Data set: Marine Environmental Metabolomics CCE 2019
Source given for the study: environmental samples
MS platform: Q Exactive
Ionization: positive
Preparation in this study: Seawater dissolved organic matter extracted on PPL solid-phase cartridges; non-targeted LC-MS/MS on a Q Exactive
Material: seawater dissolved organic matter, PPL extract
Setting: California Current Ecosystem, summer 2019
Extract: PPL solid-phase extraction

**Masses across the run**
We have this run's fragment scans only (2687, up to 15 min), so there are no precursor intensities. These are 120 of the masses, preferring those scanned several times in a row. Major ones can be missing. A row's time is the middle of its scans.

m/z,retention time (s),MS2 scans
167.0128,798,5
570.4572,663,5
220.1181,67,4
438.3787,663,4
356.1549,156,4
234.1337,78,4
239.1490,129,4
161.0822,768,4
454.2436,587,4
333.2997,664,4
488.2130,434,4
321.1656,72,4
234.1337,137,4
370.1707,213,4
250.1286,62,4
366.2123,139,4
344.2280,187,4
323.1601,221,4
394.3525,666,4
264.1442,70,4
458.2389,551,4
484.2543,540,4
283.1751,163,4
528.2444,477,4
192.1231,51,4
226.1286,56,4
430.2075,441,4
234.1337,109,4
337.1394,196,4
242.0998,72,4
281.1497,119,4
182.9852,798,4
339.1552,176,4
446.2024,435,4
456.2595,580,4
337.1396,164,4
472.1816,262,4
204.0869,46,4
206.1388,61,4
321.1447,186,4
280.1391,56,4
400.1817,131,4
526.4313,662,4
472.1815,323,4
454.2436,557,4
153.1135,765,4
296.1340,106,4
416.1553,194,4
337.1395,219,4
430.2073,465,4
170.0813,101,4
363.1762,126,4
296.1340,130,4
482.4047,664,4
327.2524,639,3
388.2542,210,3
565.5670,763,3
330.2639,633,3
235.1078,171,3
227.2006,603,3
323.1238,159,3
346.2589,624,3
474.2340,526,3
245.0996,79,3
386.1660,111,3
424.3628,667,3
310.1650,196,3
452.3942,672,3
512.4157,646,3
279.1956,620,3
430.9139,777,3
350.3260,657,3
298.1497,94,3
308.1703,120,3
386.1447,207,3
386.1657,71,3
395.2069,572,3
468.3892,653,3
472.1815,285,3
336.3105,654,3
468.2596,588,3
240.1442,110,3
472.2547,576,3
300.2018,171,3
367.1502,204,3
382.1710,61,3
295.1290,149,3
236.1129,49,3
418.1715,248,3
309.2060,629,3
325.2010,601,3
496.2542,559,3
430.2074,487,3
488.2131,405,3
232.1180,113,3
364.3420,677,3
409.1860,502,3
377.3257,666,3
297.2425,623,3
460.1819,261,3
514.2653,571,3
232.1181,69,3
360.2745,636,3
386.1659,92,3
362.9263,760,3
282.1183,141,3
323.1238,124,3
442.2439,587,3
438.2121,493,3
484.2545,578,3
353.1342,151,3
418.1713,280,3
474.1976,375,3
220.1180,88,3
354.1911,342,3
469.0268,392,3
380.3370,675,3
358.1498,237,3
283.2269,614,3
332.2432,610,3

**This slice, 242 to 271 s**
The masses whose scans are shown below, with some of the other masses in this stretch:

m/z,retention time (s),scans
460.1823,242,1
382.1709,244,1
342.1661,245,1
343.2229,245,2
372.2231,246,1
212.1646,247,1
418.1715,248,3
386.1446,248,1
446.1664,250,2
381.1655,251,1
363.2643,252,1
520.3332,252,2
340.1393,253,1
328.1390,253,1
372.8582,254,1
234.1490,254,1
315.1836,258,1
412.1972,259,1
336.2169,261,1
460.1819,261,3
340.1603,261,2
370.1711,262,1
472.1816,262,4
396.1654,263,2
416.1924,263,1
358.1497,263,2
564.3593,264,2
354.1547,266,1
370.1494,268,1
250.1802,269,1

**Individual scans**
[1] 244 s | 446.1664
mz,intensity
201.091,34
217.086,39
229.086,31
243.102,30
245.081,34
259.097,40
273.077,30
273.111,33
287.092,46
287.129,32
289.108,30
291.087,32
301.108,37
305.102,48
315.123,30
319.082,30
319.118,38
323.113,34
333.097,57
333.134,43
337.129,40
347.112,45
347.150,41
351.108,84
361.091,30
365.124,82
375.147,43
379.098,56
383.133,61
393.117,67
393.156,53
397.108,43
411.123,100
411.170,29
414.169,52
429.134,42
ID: Best ion formula, uncertain: C19H28NO11+.

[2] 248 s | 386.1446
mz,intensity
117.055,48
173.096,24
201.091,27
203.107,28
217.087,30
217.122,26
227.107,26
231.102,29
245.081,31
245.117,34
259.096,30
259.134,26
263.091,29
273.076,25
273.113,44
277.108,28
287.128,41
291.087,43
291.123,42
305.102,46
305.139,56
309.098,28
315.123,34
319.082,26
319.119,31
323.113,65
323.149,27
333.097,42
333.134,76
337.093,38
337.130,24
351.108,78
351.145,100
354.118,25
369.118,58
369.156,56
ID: Ion C17H24NO9+, likely [M+NH4]+ of C17H20O9; structure open.
Annotated peaks:
- m/z 351.108 C17H19O8+ (loss of H2O + NH3)
- m/z 337.093 C16H17O8+
- m/z 323.113 C16H19O7+ (loss of CH5NO2)
- m/z 319.082 C16H15O7+
- m/z 309.098 C15H17O7+ (loss of C2H7NO2)
- m/z 305.102 C16H17O6+
- m/z 291.123 C16H19O5+ (loss of CH5NO4)
- m/z 291.087 C15H15O6+
- m/z 277.108 C15H17O5+
- m/z 273.113 C16H17O4+
- m/z 273.076 C15H13O5+
- m/z 259.134 C16H19O3+
- m/z 245.117 C15H17O3+
- m/z 245.081 C14H13O4+
- m/z 231.102 C14H15O3+
- m/z 227.107 C15H15O2+
- m/z 217.122 C14H17O2+
- m/z 217.087 C13H13O3+
- m/z 203.107 C13H15O2+
- m/z 201.091 C13H13O2+
- m/z 173.096 C12H13O+
- m/z 117.055 C5H9O3+

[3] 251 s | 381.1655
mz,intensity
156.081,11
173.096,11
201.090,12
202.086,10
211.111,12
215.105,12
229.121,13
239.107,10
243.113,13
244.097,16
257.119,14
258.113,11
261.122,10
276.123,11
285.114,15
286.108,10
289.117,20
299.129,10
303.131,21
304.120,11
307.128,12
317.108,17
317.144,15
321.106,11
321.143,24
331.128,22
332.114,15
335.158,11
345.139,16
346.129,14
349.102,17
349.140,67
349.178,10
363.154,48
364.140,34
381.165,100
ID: Best ion formula, uncertain: C18H25N2O7+.
Annotated peaks:
- m/z 381.165 precursor
- m/z 364.140 C18H22NO7+ (loss of NH3)
- m/z 349.140 C17H21N2O6+ (loss of CH4O)
- m/z 346.129 C18H20NO6+ (loss of H2O + NH3)
- m/z 332.114 C17H18NO6+
- m/z 304.120 C16H18NO5+ (loss of C2H7NO2)
- m/z 289.117 C12H19NO7+•
- m/z 286.108 C16H16NO4+
- m/z 276.123 C15H18NO4+
- m/z 258.113 C15H16NO3+
- m/z 257.119 C16H17O3+
- m/z 244.097 C14H14NO3+
- m/z 243.113 C14H15N2O2+
- m/z 239.107 C16H15O2+
- m/z 202.086 C12H12NO2+
- m/z 173.096 C12H13O+
- m/z 156.081 C11H10N+

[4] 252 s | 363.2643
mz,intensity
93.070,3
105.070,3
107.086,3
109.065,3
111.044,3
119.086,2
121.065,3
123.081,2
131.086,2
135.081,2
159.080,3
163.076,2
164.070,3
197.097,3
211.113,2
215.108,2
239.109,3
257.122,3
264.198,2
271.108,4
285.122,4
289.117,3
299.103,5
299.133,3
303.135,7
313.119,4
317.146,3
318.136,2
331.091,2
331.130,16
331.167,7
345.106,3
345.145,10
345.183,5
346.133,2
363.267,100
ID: Best ion formula, uncertain: C21H35N2O3+. A better scan would help confirm this.

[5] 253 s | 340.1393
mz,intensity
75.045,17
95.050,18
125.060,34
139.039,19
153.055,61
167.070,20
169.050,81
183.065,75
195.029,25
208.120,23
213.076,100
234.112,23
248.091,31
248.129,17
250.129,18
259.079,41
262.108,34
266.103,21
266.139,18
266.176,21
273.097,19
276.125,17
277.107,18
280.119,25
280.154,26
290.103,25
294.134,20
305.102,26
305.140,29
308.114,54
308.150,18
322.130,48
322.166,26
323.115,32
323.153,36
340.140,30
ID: Ion formula C16H22NO7+; adduct and structure open.
Annotated peaks:
- m/z 340.140 precursor
- m/z 323.115 C16H19O7+ (loss of NH3)
- m/z 322.130 C16H20NO6+ (loss of H2O)
- m/z 308.114 C15H18NO6+ (loss of CH4O)
- m/z 305.102 C16H17O6+ (loss of H2O + NH3)
- m/z 294.134 C15H20NO5+ (loss of CH2O2)
- m/z 290.103 C15H16NO5+
- m/z 280.119 C14H18NO5+ (loss of C2H4O2)
- m/z 277.107 C15H17O5+ (loss of CH5NO2)
- m/z 276.125 C15H18NO4+ (loss of CH2O2 + H2O)
- m/z 266.139 C14H20NO4+ (loss of C2H2O3)
- m/z 266.103 C13H16NO5+ (loss of C3H6O2)
- m/z 262.108 C14H16NO4+ (loss of C2H6O3)
- m/z 248.129 C14H18NO3+ (loss of C2H4O4)
- m/z 208.120 C8H18NO5+
- m/z 195.029 C9H7O5+
- m/z 183.065 C9H11O4+
- m/z 169.050 C8H9O4+
- m/z 167.070 C9H11O3+
- m/z 153.055 C8H9O3+
- m/z 139.039 C7H7O3+
- m/z 125.060 C7H9O2+
- m/z 95.050 C6H7O+
- m/z 75.045 C3H7O2+

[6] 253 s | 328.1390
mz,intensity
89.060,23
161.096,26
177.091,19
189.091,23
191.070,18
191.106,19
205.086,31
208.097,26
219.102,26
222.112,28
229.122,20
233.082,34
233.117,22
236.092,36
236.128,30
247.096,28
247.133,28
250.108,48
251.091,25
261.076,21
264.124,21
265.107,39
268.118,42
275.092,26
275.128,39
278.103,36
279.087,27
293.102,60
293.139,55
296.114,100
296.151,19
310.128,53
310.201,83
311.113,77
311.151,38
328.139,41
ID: Ion C15H22NO7+, likely [M+H]+ of C15H21NO7; structure open.
Annotated peaks:
- m/z 328.139 precursor
- m/z 311.113 C15H19O7+ (loss of NH3)
- m/z 296.114 C14H18NO6+ (loss of CH4O)
- m/z 293.102 C15H17O6+ (loss of H2O + NH3)
- m/z 279.087 C14H15O6+
- m/z 278.103 C14H16NO5+
- m/z 275.092 C15H15O5+ (loss of 2 H2O + NH3)
- m/z 265.107 C14H17O5+ (loss of CH5NO2)
- m/z 264.124 C14H18NO4+ (loss of CH2O2 + H2O)
- m/z 250.108 C13H16NO4+ (loss of C2H6O3)
- m/z 236.128 C13H18NO3+ (loss of C2H4O4)
- m/z 233.117 C14H17O3+ (loss of CH5NO4)
- m/z 233.082 C13H13O4+
- m/z 219.102 C13H15O3+
- m/z 208.097 C11H14NO3+
- m/z 205.086 C12H13O3+
- m/z 191.070 C11H11O3+
- m/z 189.091 C12H13O2+
- m/z 177.091 C11H13O2+
- m/z 161.096 C11H13O+
- m/z 89.060 C4H9O2+

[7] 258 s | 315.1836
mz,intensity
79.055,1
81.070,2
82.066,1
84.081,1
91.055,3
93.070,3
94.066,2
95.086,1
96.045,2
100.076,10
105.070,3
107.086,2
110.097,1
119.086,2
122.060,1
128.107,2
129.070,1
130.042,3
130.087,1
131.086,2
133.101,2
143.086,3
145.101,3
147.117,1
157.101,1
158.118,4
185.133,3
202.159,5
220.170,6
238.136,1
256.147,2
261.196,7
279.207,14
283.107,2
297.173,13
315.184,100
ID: Losses from the precursor: H2O to 297.173, HCl to 279.207. By mass alone: 158.118 C8H16NO2+, 145.101 C11H13+, 143.086 C11H11+, 133.101 C10H13+, 131.086 C10H11+, 130.087 C6H12NO2+, 129.070 C10H9+, 128.107 C7H14NO+, 122.060 C7H8NO+, 119.086 C9H11+, 110.097 C7H12N+, 107.086 C8H11+, 105.070 C8H9+, 100.076 C5H10NO+, 96.045 C5H6NO+, 95.086 C7H11+, 94.066 C6H8N+, 93.070 C7H9+, 91.055 C7H7+, 84.081 C5H10N+, 82.066 C5H8N+, 81.070 C6H9+, 79.055 C6H7+. Ranked ion formulas (unconfirmed): C16H28ClN2O2+, score 0.16. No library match.

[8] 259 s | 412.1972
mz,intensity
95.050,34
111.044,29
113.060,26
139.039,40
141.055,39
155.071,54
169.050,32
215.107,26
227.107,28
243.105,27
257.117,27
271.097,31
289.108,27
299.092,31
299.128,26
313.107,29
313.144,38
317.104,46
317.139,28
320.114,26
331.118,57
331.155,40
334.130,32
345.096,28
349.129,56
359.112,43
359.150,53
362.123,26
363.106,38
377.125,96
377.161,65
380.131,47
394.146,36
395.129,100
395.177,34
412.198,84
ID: Ion formula C20H30NO8+; adduct and structure open.
Annotated peaks:
- m/z 412.198 precursor
- m/z 377.161 C20H25O7+ (loss of H2O + NH3)
- m/z 359.150 C20H23O6+ (loss of 2 H2O + NH3)
- m/z 349.129 C18H21O7+
- m/z 334.130 C17H20NO6+
- m/z 331.155 C19H23O5+
- m/z 317.139 C18H21O5+
- m/z 317.104 C17H17O6+
- m/z 313.144 C19H21O4+
- m/z 299.128 C18H19O4+
- m/z 299.092 C17H15O5+
- m/z 215.107 C14H15O2+
- m/z 169.050 C8H9O4+
- m/z 155.071 C8H11O3+
- m/z 141.055 C7H9O3+
- m/z 139.039 C7H7O3+
- m/z 113.060 C6H9O2+
- m/z 111.044 C6H7O2+
- m/z 95.050 C6H7O+

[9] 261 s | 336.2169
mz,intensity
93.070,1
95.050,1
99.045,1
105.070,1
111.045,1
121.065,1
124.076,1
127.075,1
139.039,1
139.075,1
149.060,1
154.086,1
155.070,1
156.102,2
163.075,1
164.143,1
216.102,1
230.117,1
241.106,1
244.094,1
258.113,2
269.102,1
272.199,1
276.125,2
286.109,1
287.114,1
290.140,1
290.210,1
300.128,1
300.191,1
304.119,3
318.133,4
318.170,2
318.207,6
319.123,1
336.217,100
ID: Best ion formula, uncertain: C19H30NO4+.

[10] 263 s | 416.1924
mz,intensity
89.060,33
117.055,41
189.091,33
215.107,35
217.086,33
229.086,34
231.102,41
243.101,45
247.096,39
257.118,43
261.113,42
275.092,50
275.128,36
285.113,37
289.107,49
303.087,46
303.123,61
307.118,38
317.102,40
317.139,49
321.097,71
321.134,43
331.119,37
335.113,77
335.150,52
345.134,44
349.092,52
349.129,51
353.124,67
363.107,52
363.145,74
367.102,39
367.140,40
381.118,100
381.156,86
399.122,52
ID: Ion C19H30NO9+, likely [M+NH4]+ of C19H26O9; structure open.
Annotated peaks:
- m/z 381.156 C19H25O8+ (loss of H2O + NH3)
- m/z 367.140 C18H23O8+
- m/z 363.145 C19H23O7+ (loss of 2 H2O + NH3)
- m/z 353.124 C17H21O8+
- m/z 349.129 C18H21O7+
- m/z 345.134 C19H21O6+
- m/z 335.150 C18H23O6+
- m/z 335.113 C17H19O7+
- m/z 331.119 C18H19O6+
- m/z 321.134 C17H21O6+
- m/z 321.097 C16H17O7+
- m/z 317.139 C18H21O5+
- m/z 307.118 C16H19O6+
- m/z 303.123 C17H19O5+
- m/z 303.087 C16H15O6+
- m/z 289.107 C16H17O5+
- m/z 285.113 C17H17O4+
- m/z 275.128 C16H19O4+
- m/z 257.118 C16H17O3+
- m/z 217.086 C13H13O3+
- m/z 215.107 C14H15O2+
- m/z 189.091 C12H13O2+
- m/z 117.055 C5H9O3+
- m/z 89.060 C4H9O2+

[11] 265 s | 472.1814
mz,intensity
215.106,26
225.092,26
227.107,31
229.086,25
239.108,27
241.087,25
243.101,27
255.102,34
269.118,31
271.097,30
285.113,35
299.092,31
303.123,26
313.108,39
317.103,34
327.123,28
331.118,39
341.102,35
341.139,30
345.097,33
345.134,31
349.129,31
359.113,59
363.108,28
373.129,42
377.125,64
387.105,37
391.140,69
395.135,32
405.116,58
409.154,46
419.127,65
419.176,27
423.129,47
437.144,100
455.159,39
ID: Ion C21H30NO11+, likely [M+NH4]+ of C21H26O11; structure open.
Annotated peaks:
- m/z 423.129 C20H23O10+
- m/z 395.135 C19H23O9+ (loss of C2H7NO2)
- m/z 391.140 C20H23O8+
- m/z 377.125 C19H21O8+
- m/z 373.129 C20H21O7+
- m/z 363.108 C18H19O8+
- m/z 359.113 C19H19O7+
- m/z 349.129 C18H21O7+
- m/z 345.134 C19H21O6+
- m/z 345.097 C18H17O7+
- m/z 341.139 C20H21O5+
- m/z 341.102 C19H17O6+
- m/z 331.118 C18H19O6+
- m/z 327.123 C19H19O5+
- m/z 313.108 C18H17O5+
- m/z 303.123 C17H19O5+
- m/z 255.102 C16H15O3+
- m/z 241.087 C15H13O3+
- m/z 239.108 C16H15O2+
- m/z 227.107 C15H15O2+
- m/z 225.092 C15H13O2+

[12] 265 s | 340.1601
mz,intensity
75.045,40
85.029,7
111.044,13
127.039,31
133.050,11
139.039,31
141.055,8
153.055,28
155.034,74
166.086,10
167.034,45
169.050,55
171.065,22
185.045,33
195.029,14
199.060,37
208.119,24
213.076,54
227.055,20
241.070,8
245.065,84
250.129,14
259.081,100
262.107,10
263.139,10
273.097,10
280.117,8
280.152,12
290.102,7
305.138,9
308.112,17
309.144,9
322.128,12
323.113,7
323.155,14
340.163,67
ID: Best ion formula, uncertain: C13H26NO9+.
Annotated peaks:
- m/z 340.163 precursor
- m/z 250.129 C10H20NO6+ (loss of C3H6O3)
- m/z 213.076 C10H13O5+
- m/z 208.119 C8H18NO5+
- m/z 185.045 C8H9O5+
- m/z 171.065 C8H11O4+
- m/z 169.050 C8H9O4+
- m/z 167.034 C8H7O4+
- m/z 166.086 C9H12NO2+
- m/z 155.034 C7H7O4+
- m/z 153.055 C8H9O3+
- m/z 141.055 C7H9O3+
- m/z 139.039 C7H7O3+
- m/z 133.050 C5H9O4+
- m/z 127.039 C6H7O3+
- m/z 111.044 C6H7O2+
- m/z 85.029 C4H5O2+
- m/z 75.045 C3H7O2+

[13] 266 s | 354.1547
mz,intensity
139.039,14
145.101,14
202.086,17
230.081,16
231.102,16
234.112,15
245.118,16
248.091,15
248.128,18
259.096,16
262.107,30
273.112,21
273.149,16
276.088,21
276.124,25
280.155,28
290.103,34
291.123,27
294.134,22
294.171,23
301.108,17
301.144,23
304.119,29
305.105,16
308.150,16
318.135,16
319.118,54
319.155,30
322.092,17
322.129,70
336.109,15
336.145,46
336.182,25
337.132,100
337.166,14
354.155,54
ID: Ion formula C17H24NO7+; adduct and structure open.
Annotated peaks:
- m/z 354.155 precursor
- m/z 336.145 C17H22NO6+ (loss of H2O)
- m/z 322.129 C16H20NO6+ (loss of CH4O)
- m/z 319.118 C17H19O6+ (loss of H2O + NH3)
- m/z 318.135 C17H20NO5+ (loss of 2 H2O)
- m/z 308.150 C16H22NO5+ (loss of CH2O2)
- m/z 304.119 C16H18NO5+
- m/z 301.108 C17H17O5+ (loss of 2 H2O + NH3)
- m/z 294.134 C15H20NO5+ (loss of C2H4O2)
- m/z 291.123 C16H19O5+ (loss of CH5NO2)
- m/z 290.103 C15H16NO5+
- m/z 280.155 C15H22NO4+ (loss of C2H2O3)
- m/z 276.124 C15H18NO4+ (loss of C2H6O3)
- m/z 276.088 C14H14NO5+
- m/z 273.112 C16H17O4+
- m/z 248.128 C14H18NO3+
- m/z 245.118 C15H17O3+
- m/z 231.102 C14H15O3+
- m/z 145.101 C11H13+
- m/z 139.039 C7H7O3+

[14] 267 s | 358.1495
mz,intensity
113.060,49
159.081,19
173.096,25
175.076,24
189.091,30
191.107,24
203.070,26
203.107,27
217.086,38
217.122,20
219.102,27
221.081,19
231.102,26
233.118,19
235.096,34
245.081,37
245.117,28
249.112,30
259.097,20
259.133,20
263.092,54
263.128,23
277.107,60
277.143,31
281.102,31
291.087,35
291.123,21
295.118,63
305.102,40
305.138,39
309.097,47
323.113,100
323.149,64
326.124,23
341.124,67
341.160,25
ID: Ion formula C16H24NO8+; adduct and structure open.
Annotated peaks:
- m/z 341.124 C16H21O8+ (loss of NH3)
- m/z 326.124 C15H20NO7+ (loss of CH4O)
- m/z 309.097 C15H17O7+
- m/z 295.118 C15H19O6+ (loss of CH5NO2)
- m/z 291.087 C15H15O6+
- m/z 281.102 C14H17O6+ (loss of C2H7NO2)
- m/z 277.107 C15H17O5+
- m/z 263.128 C15H19O4+ (loss of CH5NO4)
- m/z 263.092 C14H15O5+
- m/z 259.097 C15H15O4+
- m/z 245.117 C15H17O3+
- m/z 245.081 C14H13O4+
- m/z 233.118 C14H17O3+
- m/z 231.102 C14H15O3+
- m/z 221.081 C12H13O4+
- m/z 219.102 C13H15O3+
- m/z 217.086 C13H13O3+
- m/z 203.107 C13H15O2+
- m/z 191.107 C12H15O2+
- m/z 189.091 C12H13O2+
- m/z 175.076 C11H11O2+
- m/z 173.096 C12H13O+
- m/z 159.081 C11H11O+
- m/z 113.060 C6H9O2+

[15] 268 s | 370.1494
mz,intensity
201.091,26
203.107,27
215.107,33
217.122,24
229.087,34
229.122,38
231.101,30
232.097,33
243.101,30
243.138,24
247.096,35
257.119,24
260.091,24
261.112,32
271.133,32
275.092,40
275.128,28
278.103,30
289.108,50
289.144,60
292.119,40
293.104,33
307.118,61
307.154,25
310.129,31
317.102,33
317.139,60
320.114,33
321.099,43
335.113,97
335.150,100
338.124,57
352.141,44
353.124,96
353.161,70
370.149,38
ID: Ion formula C17H24NO8+; adduct and structure open.
Annotated peaks:
- m/z 370.149 precursor
- m/z 353.124 C17H21O8+ (loss of NH3)
- m/z 352.141 C17H22NO7+ (loss of H2O)
- m/z 338.124 C16H20NO7+ (loss of CH4O)
- m/z 321.099 C16H17O7+
- m/z 320.114 C16H18NO6+
- m/z 310.129 C15H20NO6+ (loss of C2H4O2)
- m/z 307.118 C16H19O6+ (loss of CH5NO2)
- m/z 293.104 C15H17O6+ (loss of C2H7NO2)
- m/z 292.119 C15H18NO5+ (loss of C2H6O3)
- m/z 289.108 C16H17O5+
- m/z 278.103 C14H16NO5+ (loss of C3H8O3)
- m/z 275.128 C16H19O4+ (loss of CH5NO4)
- m/z 275.092 C15H15O5+
- m/z 261.112 C15H17O4+
- m/z 257.119 C16H17O3+
- m/z 243.138 C16H19O2+
- m/z 232.097 C13H14NO3+
- m/z 229.122 C15H17O2+
- m/z 229.087 C14H13O3+
- m/z 217.122 C14H17O2+
- m/z 215.107 C14H15O2+
- m/z 203.107 C13H15O2+

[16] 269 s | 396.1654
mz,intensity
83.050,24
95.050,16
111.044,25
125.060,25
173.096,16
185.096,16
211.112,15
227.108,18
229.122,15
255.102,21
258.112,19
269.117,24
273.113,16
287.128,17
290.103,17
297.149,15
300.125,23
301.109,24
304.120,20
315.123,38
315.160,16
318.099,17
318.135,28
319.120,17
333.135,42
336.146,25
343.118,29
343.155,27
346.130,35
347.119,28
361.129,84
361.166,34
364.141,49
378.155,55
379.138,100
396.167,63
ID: Ion formula C19H26NO8+; adduct and structure open.
Annotated peaks:
- m/z 396.167 precursor
- m/z 378.155 C19H24NO7+ (loss of H2O)
- m/z 364.141 C18H22NO7+ (loss of CH4O)
- m/z 361.129 C19H21O7+ (loss of H2O + NH3)
- m/z 346.130 C18H20NO6+
- m/z 336.146 C17H22NO6+ (loss of C2H4O2)
- m/z 333.135 C18H21O6+ (loss of CH5NO2)
- m/z 318.135 C17H20NO5+ (loss of C2H6O3)
- m/z 318.099 C16H16NO6+
- m/z 315.123 C18H19O5+
- m/z 304.120 C16H18NO5+ (loss of C3H8O3)
- m/z 301.109 C17H17O5+
- m/z 300.125 C17H18NO4+
- m/z 290.103 C15H16NO5+
- m/z 287.128 C17H19O4+
- m/z 273.113 C16H17O4+
- m/z 269.117 C17H17O3+
- m/z 255.102 C16H15O3+
- m/z 227.108 C15H15O2+
- m/z 211.112 C15H15O+
- m/z 185.096 C13H13O+
- m/z 173.096 C12H13O+
- m/z 125.060 C7H9O2+
- m/z 111.044 C6H7O2+
- m/z 95.050 C6H7O+
- m/z 83.050 C5H7O+

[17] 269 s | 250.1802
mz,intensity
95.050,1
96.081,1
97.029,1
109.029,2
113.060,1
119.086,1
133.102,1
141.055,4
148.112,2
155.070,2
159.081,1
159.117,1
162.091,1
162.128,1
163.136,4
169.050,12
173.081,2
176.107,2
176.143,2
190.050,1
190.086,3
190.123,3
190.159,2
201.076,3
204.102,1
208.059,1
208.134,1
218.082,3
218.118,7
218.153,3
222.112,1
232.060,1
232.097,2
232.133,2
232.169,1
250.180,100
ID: Best ion formula, uncertain: C15H24NO2+.

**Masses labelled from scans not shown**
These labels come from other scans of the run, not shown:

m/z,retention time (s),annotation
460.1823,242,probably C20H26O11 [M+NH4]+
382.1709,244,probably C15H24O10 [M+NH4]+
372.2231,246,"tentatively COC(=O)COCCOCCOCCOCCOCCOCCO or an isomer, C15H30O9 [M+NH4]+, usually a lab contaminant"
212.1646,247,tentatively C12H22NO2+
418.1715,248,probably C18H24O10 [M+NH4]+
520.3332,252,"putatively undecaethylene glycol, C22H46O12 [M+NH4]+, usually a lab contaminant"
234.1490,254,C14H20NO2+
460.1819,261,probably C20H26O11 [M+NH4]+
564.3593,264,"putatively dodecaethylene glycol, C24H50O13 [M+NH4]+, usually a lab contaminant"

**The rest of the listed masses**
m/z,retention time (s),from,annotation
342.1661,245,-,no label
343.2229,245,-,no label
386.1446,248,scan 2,probably C17H20O9 [M+NH4]+
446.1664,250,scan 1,tentatively C19H28NO11+
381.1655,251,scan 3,tentatively C18H25N2O7+
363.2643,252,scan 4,tentatively C21H35N2O3+
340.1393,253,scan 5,C16H22NO7+
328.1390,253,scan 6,probably C15H21NO7 [M+H]+
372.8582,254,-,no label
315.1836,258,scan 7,no label
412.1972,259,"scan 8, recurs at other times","C20H30NO8+ (perhaps background, or a peak's tail)"
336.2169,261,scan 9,tentatively C19H30NO4+
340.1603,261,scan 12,tentatively C13H26NO9+
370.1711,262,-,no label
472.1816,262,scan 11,probably C21H26O11 [M+NH4]+
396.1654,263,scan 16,C19H26NO8+
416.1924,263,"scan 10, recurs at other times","probably C19H26O9 [M+NH4]+ (perhaps background, or a peak's tail)"
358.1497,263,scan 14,C16H24NO8+
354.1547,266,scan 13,C17H24NO7+
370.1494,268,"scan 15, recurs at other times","C17H24NO8+ (perhaps background, or a peak's tail)"
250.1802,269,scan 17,tentatively C15H24NO2+